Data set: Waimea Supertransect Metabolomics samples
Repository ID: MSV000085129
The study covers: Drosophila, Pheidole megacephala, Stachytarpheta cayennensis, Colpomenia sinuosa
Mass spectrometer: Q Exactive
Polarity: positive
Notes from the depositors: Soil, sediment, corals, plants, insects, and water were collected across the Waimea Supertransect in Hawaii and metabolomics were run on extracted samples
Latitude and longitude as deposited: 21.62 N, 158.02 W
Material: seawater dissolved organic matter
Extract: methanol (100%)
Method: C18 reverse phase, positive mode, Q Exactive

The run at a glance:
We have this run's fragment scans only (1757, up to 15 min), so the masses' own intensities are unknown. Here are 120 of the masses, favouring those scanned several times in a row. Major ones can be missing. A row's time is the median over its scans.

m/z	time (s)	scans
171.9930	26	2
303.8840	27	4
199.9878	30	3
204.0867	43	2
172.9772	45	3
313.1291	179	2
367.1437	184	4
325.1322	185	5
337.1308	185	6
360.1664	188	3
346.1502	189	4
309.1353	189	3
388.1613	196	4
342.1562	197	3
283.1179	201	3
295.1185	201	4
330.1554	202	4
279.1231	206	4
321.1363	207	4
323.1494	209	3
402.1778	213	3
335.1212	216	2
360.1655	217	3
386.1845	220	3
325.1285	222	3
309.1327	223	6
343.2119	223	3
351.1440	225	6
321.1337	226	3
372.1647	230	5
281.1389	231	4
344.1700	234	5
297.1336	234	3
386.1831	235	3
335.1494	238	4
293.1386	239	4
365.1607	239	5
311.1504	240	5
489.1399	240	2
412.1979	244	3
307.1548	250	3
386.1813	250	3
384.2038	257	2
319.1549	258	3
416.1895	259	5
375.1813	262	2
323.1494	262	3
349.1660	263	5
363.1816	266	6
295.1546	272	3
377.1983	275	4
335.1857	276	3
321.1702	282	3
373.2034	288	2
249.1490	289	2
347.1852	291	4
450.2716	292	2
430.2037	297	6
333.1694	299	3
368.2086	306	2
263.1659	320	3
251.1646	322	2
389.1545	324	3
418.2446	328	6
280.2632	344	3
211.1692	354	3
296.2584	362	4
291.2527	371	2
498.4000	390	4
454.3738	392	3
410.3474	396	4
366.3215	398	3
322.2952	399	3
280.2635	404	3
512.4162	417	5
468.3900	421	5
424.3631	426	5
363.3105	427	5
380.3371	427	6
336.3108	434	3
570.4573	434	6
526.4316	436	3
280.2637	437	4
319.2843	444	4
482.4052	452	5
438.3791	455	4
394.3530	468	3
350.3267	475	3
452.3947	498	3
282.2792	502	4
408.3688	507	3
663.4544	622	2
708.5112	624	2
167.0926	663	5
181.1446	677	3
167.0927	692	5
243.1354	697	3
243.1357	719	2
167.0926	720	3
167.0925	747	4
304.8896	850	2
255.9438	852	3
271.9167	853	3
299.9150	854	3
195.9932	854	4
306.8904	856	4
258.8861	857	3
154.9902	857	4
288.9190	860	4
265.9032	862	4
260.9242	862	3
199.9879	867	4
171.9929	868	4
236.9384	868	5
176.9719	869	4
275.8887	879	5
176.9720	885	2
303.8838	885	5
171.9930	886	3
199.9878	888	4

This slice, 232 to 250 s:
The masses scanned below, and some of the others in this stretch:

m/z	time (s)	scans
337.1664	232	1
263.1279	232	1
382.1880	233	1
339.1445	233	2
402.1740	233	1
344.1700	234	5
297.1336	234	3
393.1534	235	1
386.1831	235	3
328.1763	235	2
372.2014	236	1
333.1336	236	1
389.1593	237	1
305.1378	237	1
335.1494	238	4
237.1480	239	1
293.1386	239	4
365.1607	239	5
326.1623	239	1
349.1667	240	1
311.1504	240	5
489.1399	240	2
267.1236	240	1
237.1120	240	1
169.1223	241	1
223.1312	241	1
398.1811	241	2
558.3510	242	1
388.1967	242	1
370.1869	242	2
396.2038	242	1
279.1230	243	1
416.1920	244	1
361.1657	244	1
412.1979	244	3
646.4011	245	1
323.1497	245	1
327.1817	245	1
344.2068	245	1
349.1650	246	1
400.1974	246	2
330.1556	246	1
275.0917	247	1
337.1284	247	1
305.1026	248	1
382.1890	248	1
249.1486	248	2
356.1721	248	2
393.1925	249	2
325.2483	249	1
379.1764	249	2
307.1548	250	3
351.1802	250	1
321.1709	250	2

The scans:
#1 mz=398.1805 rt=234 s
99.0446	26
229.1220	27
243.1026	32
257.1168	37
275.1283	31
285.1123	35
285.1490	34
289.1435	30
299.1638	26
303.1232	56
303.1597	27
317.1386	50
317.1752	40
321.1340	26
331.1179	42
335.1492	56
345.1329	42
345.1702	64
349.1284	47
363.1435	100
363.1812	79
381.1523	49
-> Likely formula C19H24O8 ([M+NH4]+, ion C19H28NO8+).
Peaks:
363.1435 C19H23O7+
349.1284 C18H21O7+
345.1329 C19H21O6+
335.1492 C18H23O6+
331.1179 C18H19O6+
321.1340 C17H21O6+
317.1386 C18H21O5+
303.1597 C18H23O4+
303.1232 C17H19O5+
289.1435 C17H21O4+
285.1490 C18H21O3+
285.1123 C17H17O4+
275.1283 C16H19O4+
229.1220 C15H17O2+
99.0446 C5H7O2+

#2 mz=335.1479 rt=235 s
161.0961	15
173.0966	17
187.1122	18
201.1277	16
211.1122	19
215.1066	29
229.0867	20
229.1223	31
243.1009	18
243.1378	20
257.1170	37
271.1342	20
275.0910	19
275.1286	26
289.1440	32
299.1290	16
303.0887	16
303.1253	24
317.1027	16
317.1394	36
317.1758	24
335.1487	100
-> Best ion formula, uncertain: C16H24NaO6+. Another ion of the same compound would help confirm this.
Peaks:
335.1487 C16H24NaO6+ (precursor)
275.1286 C16H19O4+
275.0910 C13H16NaO5+
243.1009 C13H16NaO3+
229.1223 C15H17O2+
229.0867 C14H13O3+
215.1066 C14H15O2+
211.1122 C15H15O+
201.1277 C14H17O+
187.1122 C13H15O+
173.0966 C12H13O+
161.0961 C11H13O+

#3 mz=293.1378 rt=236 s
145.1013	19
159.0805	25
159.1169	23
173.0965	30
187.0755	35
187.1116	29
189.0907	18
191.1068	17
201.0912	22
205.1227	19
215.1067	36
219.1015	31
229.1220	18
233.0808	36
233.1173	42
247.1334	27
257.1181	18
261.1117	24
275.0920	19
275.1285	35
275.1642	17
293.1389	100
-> Ion formula C16H21O5+; adduct and structure open.
Peaks:
293.1389 C16H21O5+ (precursor)
275.1285 C16H19O4+
257.1181 C16H17O3+
247.1334 C15H19O3+
233.1173 C14H17O3+
233.0808 C13H13O4+
229.1220 C15H17O2+
219.1015 C13H15O3+
215.1067 C14H15O2+
205.1227 C13H17O2+
201.0912 C13H13O2+
191.1068 C12H15O2+
187.1116 C13H15O+
187.0755 C12H11O2+
173.0965 C12H13O+
159.1169 C12H15+
159.0805 C11H11O+
145.1013 C11H13+

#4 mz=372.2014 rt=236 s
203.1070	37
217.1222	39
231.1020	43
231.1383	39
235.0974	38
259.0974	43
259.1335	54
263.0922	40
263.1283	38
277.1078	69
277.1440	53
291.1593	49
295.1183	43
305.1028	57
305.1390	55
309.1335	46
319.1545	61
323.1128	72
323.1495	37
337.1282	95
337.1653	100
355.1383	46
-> Likely formula C18H26O7 ([M+NH4]+, ion C18H30NO7+).
Peaks:
337.1653 C18H25O6+
323.1495 C17H23O6+
319.1545 C18H23O5+
309.1335 C16H21O6+
305.1390 C17H21O5+
295.1183 C15H19O6+
291.1593 C17H23O4+
277.1440 C16H21O4+
277.1078 C15H17O5+
263.1283 C15H19O4+
259.1335 C16H19O3+
259.0974 C15H15O4+
231.1383 C15H19O2+
203.1070 C13H15O2+

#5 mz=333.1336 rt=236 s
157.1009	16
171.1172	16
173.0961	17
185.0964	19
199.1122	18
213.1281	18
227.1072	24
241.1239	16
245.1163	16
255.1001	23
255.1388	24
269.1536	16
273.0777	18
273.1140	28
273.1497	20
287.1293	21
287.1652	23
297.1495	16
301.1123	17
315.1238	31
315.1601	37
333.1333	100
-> Ion formula C18H21O6+; adduct and structure open. This scan alone may not settle the call.
Peaks:
333.1333 C18H21O6+ (precursor)
315.1238 C18H19O5+
287.1293 C17H19O4+
273.1140 C16H17O4+
273.0777 C15H13O5+
255.1388 C17H19O2+
241.1239 C16H17O2+
227.1072 C15H15O2+
213.1281 C15H17O+
199.1122 C14H15O+
185.0964 C13H13O+
173.0961 C12H13O+
171.1172 C13H15+
157.1009 C12H13+

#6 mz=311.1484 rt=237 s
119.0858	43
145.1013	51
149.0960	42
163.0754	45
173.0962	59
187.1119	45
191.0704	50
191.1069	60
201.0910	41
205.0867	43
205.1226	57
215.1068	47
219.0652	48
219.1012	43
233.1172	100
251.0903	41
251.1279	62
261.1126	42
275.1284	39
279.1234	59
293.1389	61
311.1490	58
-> Ion formula C16H23O6+; adduct and structure open.
Peaks:
311.1490 C16H23O6+ (precursor)
293.1389 C16H21O5+
279.1234 C15H19O5+
275.1284 C16H19O4+
261.1126 C15H17O4+
251.1279 C14H19O4+
233.1172 C14H17O3+
215.1068 C14H15O2+
205.1226 C13H17O2+
205.0867 C12H13O3+
201.0910 C13H13O2+
191.1069 C12H15O2+
191.0704 C11H11O3+
187.1119 C13H15O+
173.0962 C12H13O+
163.0754 C10H11O2+
149.0960 C10H13O+
145.1013 C11H13+
119.0858 C9H11+

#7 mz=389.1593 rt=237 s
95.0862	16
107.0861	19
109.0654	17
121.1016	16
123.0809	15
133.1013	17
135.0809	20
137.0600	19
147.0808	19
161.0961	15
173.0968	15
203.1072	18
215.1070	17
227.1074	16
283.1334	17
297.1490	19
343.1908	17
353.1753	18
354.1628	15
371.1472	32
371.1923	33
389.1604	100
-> Best ion formula, uncertain: C21H25O7+.
Peaks:
389.1604 C21H25O7+ (precursor)
297.1490 C19H21O3+
283.1334 C18H19O3+
227.1074 C15H15O2+
215.1070 C14H15O2+
203.1072 C13H15O2+
173.0968 C12H13O+
161.0961 C11H13O+
147.0808 C10H11O+
137.0600 C8H9O2+
135.0809 C9H11O+
133.1013 C10H13+
123.0809 C8H11O+
121.1016 C9H13+
109.0654 C7H9O+
107.0861 C8H11+
95.0862 C7H11+

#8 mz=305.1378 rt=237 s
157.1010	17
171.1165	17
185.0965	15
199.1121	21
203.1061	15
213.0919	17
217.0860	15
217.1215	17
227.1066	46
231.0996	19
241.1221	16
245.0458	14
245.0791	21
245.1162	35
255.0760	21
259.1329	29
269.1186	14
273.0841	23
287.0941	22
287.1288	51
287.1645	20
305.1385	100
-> Ion formula C17H21O5+; adduct and structure open. This scan alone may not settle the call.
Peaks:
305.1385 C17H21O5+ (precursor)
287.1288 C17H19O4+
269.1186 C17H17O3+
259.1329 C16H19O3+
241.1221 C16H17O2+
227.1066 C15H15O2+
217.0860 C13H13O3+
213.0919 C14H13O2+
199.1121 C14H15O+
185.0965 C13H13O+
157.1010 C12H13+

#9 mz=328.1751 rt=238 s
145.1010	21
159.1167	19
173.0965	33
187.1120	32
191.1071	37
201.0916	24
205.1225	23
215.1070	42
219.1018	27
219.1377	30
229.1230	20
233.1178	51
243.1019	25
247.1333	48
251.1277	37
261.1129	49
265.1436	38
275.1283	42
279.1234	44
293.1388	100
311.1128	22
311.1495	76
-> Likely formula C16H22O6 ([M+NH4]+, ion C16H26NO6+).
Peaks:
311.1495 C16H23O6+
293.1388 C16H21O5+
279.1234 C15H19O5+
275.1283 C16H19O4+
265.1436 C15H21O4+
261.1129 C15H17O4+
251.1277 C14H19O4+
247.1333 C15H19O3+
243.1019 C15H15O3+
233.1178 C14H17O3+
229.1230 C15H17O2+
219.1377 C14H19O2+
219.1018 C13H15O3+
215.1070 C14H15O2+
205.1225 C13H17O2+
201.0916 C13H13O2+
191.1071 C12H15O2+
187.1120 C13H15O+
173.0965 C12H13O+
159.1167 C12H15+
145.1010 C11H13+

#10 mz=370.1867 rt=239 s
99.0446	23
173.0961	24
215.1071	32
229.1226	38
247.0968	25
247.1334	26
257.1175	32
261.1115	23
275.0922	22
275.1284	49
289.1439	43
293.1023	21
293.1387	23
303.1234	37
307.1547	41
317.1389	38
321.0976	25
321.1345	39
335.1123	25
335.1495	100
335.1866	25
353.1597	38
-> Likely calcium adduct ion: CaC17H32NO5+.

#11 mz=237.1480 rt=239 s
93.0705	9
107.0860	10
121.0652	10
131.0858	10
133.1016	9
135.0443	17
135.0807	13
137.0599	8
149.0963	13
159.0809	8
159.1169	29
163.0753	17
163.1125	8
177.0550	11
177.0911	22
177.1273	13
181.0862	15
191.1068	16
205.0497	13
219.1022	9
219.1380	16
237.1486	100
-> Ion formula C14H21O3+; adduct and structure open.
Peaks:
237.1486 C14H21O3+ (precursor)
219.1380 C14H19O2+
191.1068 C12H15O2+
181.0862 C10H13O3+
177.1273 C12H17O+
177.0911 C11H13O2+
163.1125 C11H15O+
163.0753 C10H11O2+
159.1169 C12H15+
159.0809 C11H11O+
149.0963 C10H13O+
137.0599 C8H9O2+
135.0807 C9H11O+
135.0443 C8H7O2+
133.1016 C10H13+
131.0858 C10H11+
121.0652 C8H9O+
107.0860 C8H11+
93.0705 C7H9+

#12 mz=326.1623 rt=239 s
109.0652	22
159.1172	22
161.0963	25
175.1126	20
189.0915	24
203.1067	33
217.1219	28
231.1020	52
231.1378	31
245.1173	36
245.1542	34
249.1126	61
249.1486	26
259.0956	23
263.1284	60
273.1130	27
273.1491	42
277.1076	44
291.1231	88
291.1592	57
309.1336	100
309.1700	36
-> Likely formula C16H20O6 ([M+NH4]+, ion C16H24NO6+).
Peaks:
309.1336 C16H21O6+
291.1231 C16H19O5+
277.1076 C15H17O5+
273.1130 C16H17O4+
263.1284 C15H19O4+
249.1486 C15H21O3+
249.1126 C14H17O4+
245.1173 C15H17O3+
231.1378 C15H19O2+
231.1020 C14H15O3+
203.1067 C13H15O2+
189.0915 C12H13O2+
175.1126 C12H15O+
161.0963 C11H13O+
159.1172 C12H15+
109.0652 C7H9O+

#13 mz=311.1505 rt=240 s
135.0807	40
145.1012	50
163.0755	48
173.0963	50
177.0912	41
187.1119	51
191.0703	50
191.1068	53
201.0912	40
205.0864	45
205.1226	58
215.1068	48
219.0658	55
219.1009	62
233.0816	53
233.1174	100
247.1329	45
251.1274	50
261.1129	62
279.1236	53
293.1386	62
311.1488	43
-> Appears at about the same time as scan 9, and together they fit one molecule, C16H22O6, as [M+NH4]+ there and [M+H]+ here. The ion is then C16H23O6+.
Peaks:
311.1488 C16H23O6+ (precursor)
293.1386 C16H21O5+
279.1236 C15H19O5+
261.1129 C15H17O4+
247.1329 C15H19O3+
233.1174 C14H17O3+
233.0816 C13H13O4+
215.1068 C14H15O2+
205.1226 C13H17O2+
205.0864 C12H13O3+
201.0912 C13H13O2+
191.1068 C12H15O2+
191.0703 C11H11O3+
187.1119 C13H15O+
177.0912 C11H13O2+
173.0963 C12H13O+
163.0755 C10H11O2+
145.1012 C11H13+
135.0807 C9H11O+

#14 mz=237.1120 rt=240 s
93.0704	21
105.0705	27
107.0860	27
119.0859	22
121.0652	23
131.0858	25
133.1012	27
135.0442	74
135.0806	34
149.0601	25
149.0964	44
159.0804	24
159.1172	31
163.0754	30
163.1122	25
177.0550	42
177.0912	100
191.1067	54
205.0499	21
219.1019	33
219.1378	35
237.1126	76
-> Ion formula C13H17O4+; adduct and structure open.
Peaks:
237.1126 C13H17O4+ (precursor)
219.1019 C13H15O3+
191.1067 C12H15O2+
177.0912 C11H13O2+
177.0550 C10H9O3+
163.1122 C11H15O+
163.0754 C10H11O2+
159.1172 C12H15+
159.0804 C11H11O+
149.0964 C10H13O+
149.0601 C9H9O2+
135.0806 C9H11O+
135.0442 C8H7O2+
133.1012 C10H13+
131.0858 C10H11+
121.0652 C8H9O+
119.0859 C9H11+
107.0860 C8H11+
105.0705 C8H9+
93.0704 C7H9+

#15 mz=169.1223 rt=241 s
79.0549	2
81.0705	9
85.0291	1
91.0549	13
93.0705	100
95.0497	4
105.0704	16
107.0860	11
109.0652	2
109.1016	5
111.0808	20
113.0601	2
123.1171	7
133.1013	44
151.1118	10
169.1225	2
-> Likely formula C10H16O2 ([M+H]+, ion C10H17O2+).
Peaks:
169.1225 C10H17O2+ (precursor)
151.1118 C10H15O+
133.1013 C10H13+
123.1171 C9H15+
111.0808 C7H11O+
109.1016 C8H13+
107.0860 C8H11+
105.0704 C8H9+
95.0497 C6H7O+
93.0705 C7H9+
91.0549 C7H7+
81.0705 C6H9+

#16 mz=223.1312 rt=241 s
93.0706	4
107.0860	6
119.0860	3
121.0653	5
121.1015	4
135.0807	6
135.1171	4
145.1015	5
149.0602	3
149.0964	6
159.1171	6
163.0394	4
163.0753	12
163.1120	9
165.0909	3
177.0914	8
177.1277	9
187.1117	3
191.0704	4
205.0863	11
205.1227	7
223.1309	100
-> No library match. No formula scored well. Precursor loses 2 H2O to 187.1117. Small ions: 159.1171 C12H15+, 145.1015 C11H13+, 135.1171 C10H15+.

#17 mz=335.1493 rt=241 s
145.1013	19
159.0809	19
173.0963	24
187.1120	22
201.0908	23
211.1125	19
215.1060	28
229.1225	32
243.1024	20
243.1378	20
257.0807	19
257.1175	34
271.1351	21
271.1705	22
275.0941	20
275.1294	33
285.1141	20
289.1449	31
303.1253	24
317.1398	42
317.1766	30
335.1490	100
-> Ion formula C18H23O6+; adduct and structure open.
Peaks:
335.1490 C18H23O6+ (precursor)
317.1398 C18H21O5+
303.1253 C17H19O5+
289.1449 C17H21O4+
285.1141 C17H17O4+
275.1294 C16H19O4+
271.1351 C17H19O3+
257.1175 C16H17O3+
257.0807 C15H13O4+
243.1378 C16H19O2+
243.1024 C15H15O3+
229.1225 C15H17O2+
211.1125 C15H15O+
201.0908 C13H13O2+
187.1120 C13H15O+
173.0963 C12H13O+
159.0809 C11H11O+
145.1013 C11H13+

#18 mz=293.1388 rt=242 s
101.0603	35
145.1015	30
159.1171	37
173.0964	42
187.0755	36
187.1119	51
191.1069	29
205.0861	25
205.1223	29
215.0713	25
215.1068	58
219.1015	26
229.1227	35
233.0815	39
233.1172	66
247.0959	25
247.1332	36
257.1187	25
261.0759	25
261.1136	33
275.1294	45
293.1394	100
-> Elutes with scan 9, and together they fit one molecule, C16H22O6, as [M+NH4]+ there and [M+H-H2O]+ here. So this ion is probably C16H21O5+.
Peaks:
293.1394 C16H21O5+ (precursor)
275.1294 C16H19O4+
261.1136 C15H17O4+
257.1187 C16H17O3+
247.1332 C15H19O3+
233.1172 C14H17O3+
233.0815 C13H13O4+
229.1227 C15H17O2+
219.1015 C13H15O3+
215.1068 C14H15O2+
215.0713 C13H11O3+
205.1223 C13H17O2+
205.0861 C12H13O3+
191.1069 C12H15O2+
187.1119 C13H15O+
187.0755 C12H11O2+
173.0964 C12H13O+
159.1171 C12H15+
145.1015 C11H13+
101.0603 C5H9O2+

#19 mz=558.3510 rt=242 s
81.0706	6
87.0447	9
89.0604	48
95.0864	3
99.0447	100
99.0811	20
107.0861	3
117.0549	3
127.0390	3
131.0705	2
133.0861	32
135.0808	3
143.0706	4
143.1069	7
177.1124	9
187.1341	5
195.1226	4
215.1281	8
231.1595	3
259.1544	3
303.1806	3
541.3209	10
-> Likely formula C25H48O12 ([M+NH4]+, ion C25H52NO12+).
Peaks:
215.1281 C11H19O4+
187.1341 C10H19O3+
177.1124 C8H17O4+
143.1069 C8H15O2+
143.0706 C7H11O3+
133.0861 C6H13O3+
99.0811 C6H11O+
99.0447 C5H7O2+
89.0604 C4H9O2+
87.0447 C4H7O2+
81.0706 C6H9+

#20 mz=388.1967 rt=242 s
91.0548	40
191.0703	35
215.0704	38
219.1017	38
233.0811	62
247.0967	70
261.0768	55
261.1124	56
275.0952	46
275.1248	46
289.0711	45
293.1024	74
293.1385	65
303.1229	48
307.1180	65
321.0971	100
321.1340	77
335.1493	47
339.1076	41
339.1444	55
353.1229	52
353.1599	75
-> Likely formula C18H26O8 ([M+NH4]+, ion C18H30NO8+).
Peaks:
353.1599 C18H25O7+
339.1444 C17H23O7+
335.1493 C18H23O6+
321.1340 C17H21O6+
307.1180 C16H19O6+
303.1229 C17H19O5+
293.1385 C16H21O5+
293.1024 C15H17O6+
261.1124 C15H17O4+
191.0703 C11H11O3+
91.0548 C7H7+

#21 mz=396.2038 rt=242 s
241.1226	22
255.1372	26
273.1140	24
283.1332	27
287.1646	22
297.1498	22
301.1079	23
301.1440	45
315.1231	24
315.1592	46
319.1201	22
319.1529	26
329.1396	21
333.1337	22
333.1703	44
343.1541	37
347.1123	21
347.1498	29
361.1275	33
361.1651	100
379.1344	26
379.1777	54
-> Likely formula C20H26O7 ([M+NH4]+, ion C20H30NO7+).
Peaks:
379.1777 C20H27O7+
361.1651 C20H25O6+
347.1498 C19H23O6+
343.1541 C20H23O5+
333.1703 C19H25O5+
333.1337 C18H21O6+
329.1396 C19H21O5+
319.1201 C17H19O6+
315.1592 C19H23O4+
315.1231 C18H19O5+
301.1440 C18H21O4+
301.1079 C17H17O5+
297.1498 C19H21O3+
287.1646 C18H23O3+
283.1332 C18H19O3+

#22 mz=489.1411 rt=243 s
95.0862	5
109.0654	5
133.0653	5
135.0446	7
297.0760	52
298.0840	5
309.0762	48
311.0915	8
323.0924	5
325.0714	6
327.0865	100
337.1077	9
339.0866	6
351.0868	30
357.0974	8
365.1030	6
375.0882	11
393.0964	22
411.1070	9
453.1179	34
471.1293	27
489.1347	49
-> Likely formula C24H24O11 ([M+H]+, ion C24H25O11+). Class: Flavonoids.
Peaks:
471.1293 C24H23O10+
453.1179 C24H21O9+
411.1070 C22H19O8+
393.0964 C22H17O7+
375.0882 C22H15O6+
365.1030 C21H17O6+
357.0974 C19H17O7+
351.0868 C20H15O6+
339.0866 C19H15O6+
337.1077 C20H17O5+
327.0865 C18H15O6+
325.0714 C18H13O6+
323.0924 C19H15O5+
311.0915 C18H15O5+
309.0762 C18H13O5+
297.0760 C17H13O5+
135.0446 C8H7O2+
133.0653 C9H9O+
109.0654 C7H9O+
95.0862 C7H11+
Structure candidates for C24H24O11 [M+H]+, most likely first:
COc1ccc(-c2cc(=O)c3c(O)cc(O)c(C4OC(COC(C)=O)C(O)C(O)C4O)c3o2)cc1 (in silico): 13%
something else: 87%

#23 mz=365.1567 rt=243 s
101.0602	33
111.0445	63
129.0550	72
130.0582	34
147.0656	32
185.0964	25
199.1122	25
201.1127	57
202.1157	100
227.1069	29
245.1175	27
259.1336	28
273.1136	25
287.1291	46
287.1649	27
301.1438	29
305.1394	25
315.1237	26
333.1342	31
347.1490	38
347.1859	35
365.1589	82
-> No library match. No formula scored well. Small ions: 111.0445 C6H7O2+, 101.0602 C5H9O2+.

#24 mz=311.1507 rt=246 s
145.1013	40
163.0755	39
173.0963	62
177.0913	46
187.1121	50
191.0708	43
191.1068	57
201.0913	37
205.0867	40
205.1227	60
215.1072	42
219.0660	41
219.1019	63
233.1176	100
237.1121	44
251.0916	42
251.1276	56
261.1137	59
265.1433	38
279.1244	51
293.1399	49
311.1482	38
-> Appears at about the same time as scan 9, and together they fit one molecule, C16H22O6, as [M+NH4]+ there and [M+H]+ here. That would make the ion C16H23O6+.
Peaks:
311.1482 C16H23O6+ (precursor)
293.1399 C16H21O5+
279.1244 C15H19O5+
265.1433 C15H21O4+
261.1137 C15H17O4+
251.1276 C14H19O4+
251.0916 C13H15O5+
237.1121 C13H17O4+
233.1176 C14H17O3+
219.1019 C13H15O3+
215.1072 C14H15O2+
205.1227 C13H17O2+
205.0867 C12H13O3+
201.0913 C13H13O2+
191.1068 C12H15O2+
191.0708 C11H11O3+
187.1121 C13H15O+
177.0913 C11H13O2+
173.0963 C12H13O+
163.0755 C10H11O2+
145.1013 C11H13+

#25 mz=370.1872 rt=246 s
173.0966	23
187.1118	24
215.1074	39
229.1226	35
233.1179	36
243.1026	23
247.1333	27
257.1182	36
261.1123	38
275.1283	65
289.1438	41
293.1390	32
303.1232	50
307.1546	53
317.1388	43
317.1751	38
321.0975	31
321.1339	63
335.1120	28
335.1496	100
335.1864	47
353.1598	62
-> Likely formula C18H24O7 ([M+NH4]+, ion C18H28NO7+).
Peaks:
353.1598 C18H25O7+
335.1496 C18H23O6+
321.1339 C17H21O6+
317.1388 C18H21O5+
307.1546 C17H23O5+
303.1232 C17H19O5+
293.1390 C16H21O5+
289.1438 C17H21O4+
275.1283 C16H19O4+
261.1123 C15H17O4+
257.1182 C16H17O3+
247.1333 C15H19O3+
243.1026 C15H15O3+
233.1179 C14H17O3+
229.1226 C15H17O2+
187.1118 C13H15O+
173.0966 C12H13O+

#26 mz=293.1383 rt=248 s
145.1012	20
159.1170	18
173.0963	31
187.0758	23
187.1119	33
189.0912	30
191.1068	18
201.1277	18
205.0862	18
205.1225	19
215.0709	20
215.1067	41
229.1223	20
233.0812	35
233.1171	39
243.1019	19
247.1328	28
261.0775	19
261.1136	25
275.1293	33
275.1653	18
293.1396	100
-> Elutes with scan 9, and the two masses fit one molecule, C16H22O6, as [M+NH4]+ there and [M+H-H2O]+ here. That would make the ion C16H21O5+.
Peaks:
293.1396 C16H21O5+ (precursor)
275.1293 C16H19O4+
261.1136 C15H17O4+
247.1328 C15H19O3+
243.1019 C15H15O3+
233.1171 C14H17O3+
233.0812 C13H13O4+
229.1223 C15H17O2+
215.1067 C14H15O2+
215.0709 C13H11O3+
205.1225 C13H17O2+
205.0862 C12H13O3+
201.1277 C14H17O+
191.1068 C12H15O2+
189.0912 C12H13O2+
187.1119 C13H15O+
187.0758 C12H11O2+
173.0963 C12H13O+
159.1170 C12H15+
145.1012 C11H13+

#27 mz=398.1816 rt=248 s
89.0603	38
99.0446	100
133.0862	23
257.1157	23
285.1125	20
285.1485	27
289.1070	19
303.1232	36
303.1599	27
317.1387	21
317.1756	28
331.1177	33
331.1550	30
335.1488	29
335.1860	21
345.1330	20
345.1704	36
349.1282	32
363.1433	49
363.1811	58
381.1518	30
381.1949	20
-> Likely formula C19H24O8 ([M+NH4]+, ion C19H28NO8+).
Peaks:
349.1282 C18H21O7+
345.1330 C19H21O6+
335.1488 C18H23O6+
331.1177 C18H19O6+
317.1387 C18H21O5+
303.1599 C18H23O4+
303.1232 C17H19O5+
289.1070 C16H17O5+
285.1485 C18H21O3+
285.1125 C17H17O4+
133.0862 C6H13O3+
99.0446 C5H7O2+
89.0603 C4H9O2+

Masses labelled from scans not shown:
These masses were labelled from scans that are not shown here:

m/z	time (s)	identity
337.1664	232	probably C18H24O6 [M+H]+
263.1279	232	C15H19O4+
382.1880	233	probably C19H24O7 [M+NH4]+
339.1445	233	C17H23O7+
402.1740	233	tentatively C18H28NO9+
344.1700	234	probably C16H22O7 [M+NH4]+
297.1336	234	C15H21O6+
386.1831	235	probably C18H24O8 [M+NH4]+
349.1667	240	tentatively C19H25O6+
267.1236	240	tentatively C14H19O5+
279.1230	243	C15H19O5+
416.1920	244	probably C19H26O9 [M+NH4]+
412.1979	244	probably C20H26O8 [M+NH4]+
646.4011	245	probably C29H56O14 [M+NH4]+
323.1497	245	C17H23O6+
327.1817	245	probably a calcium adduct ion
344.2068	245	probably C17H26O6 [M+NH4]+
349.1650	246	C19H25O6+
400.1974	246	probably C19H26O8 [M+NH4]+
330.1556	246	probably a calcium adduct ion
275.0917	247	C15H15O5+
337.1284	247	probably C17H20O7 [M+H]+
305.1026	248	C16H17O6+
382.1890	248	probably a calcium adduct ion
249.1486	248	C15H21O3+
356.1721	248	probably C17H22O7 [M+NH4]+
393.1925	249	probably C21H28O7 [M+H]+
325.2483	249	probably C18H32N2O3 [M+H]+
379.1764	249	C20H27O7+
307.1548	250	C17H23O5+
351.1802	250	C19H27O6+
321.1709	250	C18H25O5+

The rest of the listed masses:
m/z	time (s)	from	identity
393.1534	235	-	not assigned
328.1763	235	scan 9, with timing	probably [M+NH4]+ of the molecule that gives 311.1504 (C16H22O6)
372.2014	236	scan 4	probably C18H26O7 [M+NH4]+
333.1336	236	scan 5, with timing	probably C18H21O6+, though it may just be [M+Na]+ of the molecule that gives 311.1504 (C16H22O6)
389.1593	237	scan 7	tentatively C21H25O7+
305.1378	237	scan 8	probably C17H21O5+
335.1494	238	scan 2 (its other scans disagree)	tentatively C16H24NaO6+
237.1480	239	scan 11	C14H21O3+
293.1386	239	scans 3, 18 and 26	C16H21O5+
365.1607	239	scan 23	not assigned
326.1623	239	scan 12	probably C16H20O6 [M+NH4]+
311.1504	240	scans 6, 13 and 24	probably C16H22O6 [M+H]+
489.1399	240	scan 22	probably C24H24O11 [M+H]+
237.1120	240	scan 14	C13H17O4+
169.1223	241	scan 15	probably C10H16O2 [M+H]+
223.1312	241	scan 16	not assigned
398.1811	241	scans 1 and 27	probably C19H24O8 [M+NH4]+
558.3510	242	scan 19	probably C25H48O12 [M+NH4]+
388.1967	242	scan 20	probably C18H26O8 [M+NH4]+
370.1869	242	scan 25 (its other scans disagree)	probably C18H24O7 [M+NH4]+
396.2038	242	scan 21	probably C20H26O7 [M+NH4]+
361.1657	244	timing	probably [M+H-H2O]+ of the molecule that gives 396.2038 (C20H26O7)

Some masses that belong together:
- At 240 s, 2 masses probably come from one molecule, C16H22O6: 311.1504 [M+H]+ and 328.1763 [M+NH4]+.
- At 242 s, 2 masses probably come from one molecule, C20H26O7: 396.2038 [M+NH4]+ and 361.1657 [M+H-H2O]+.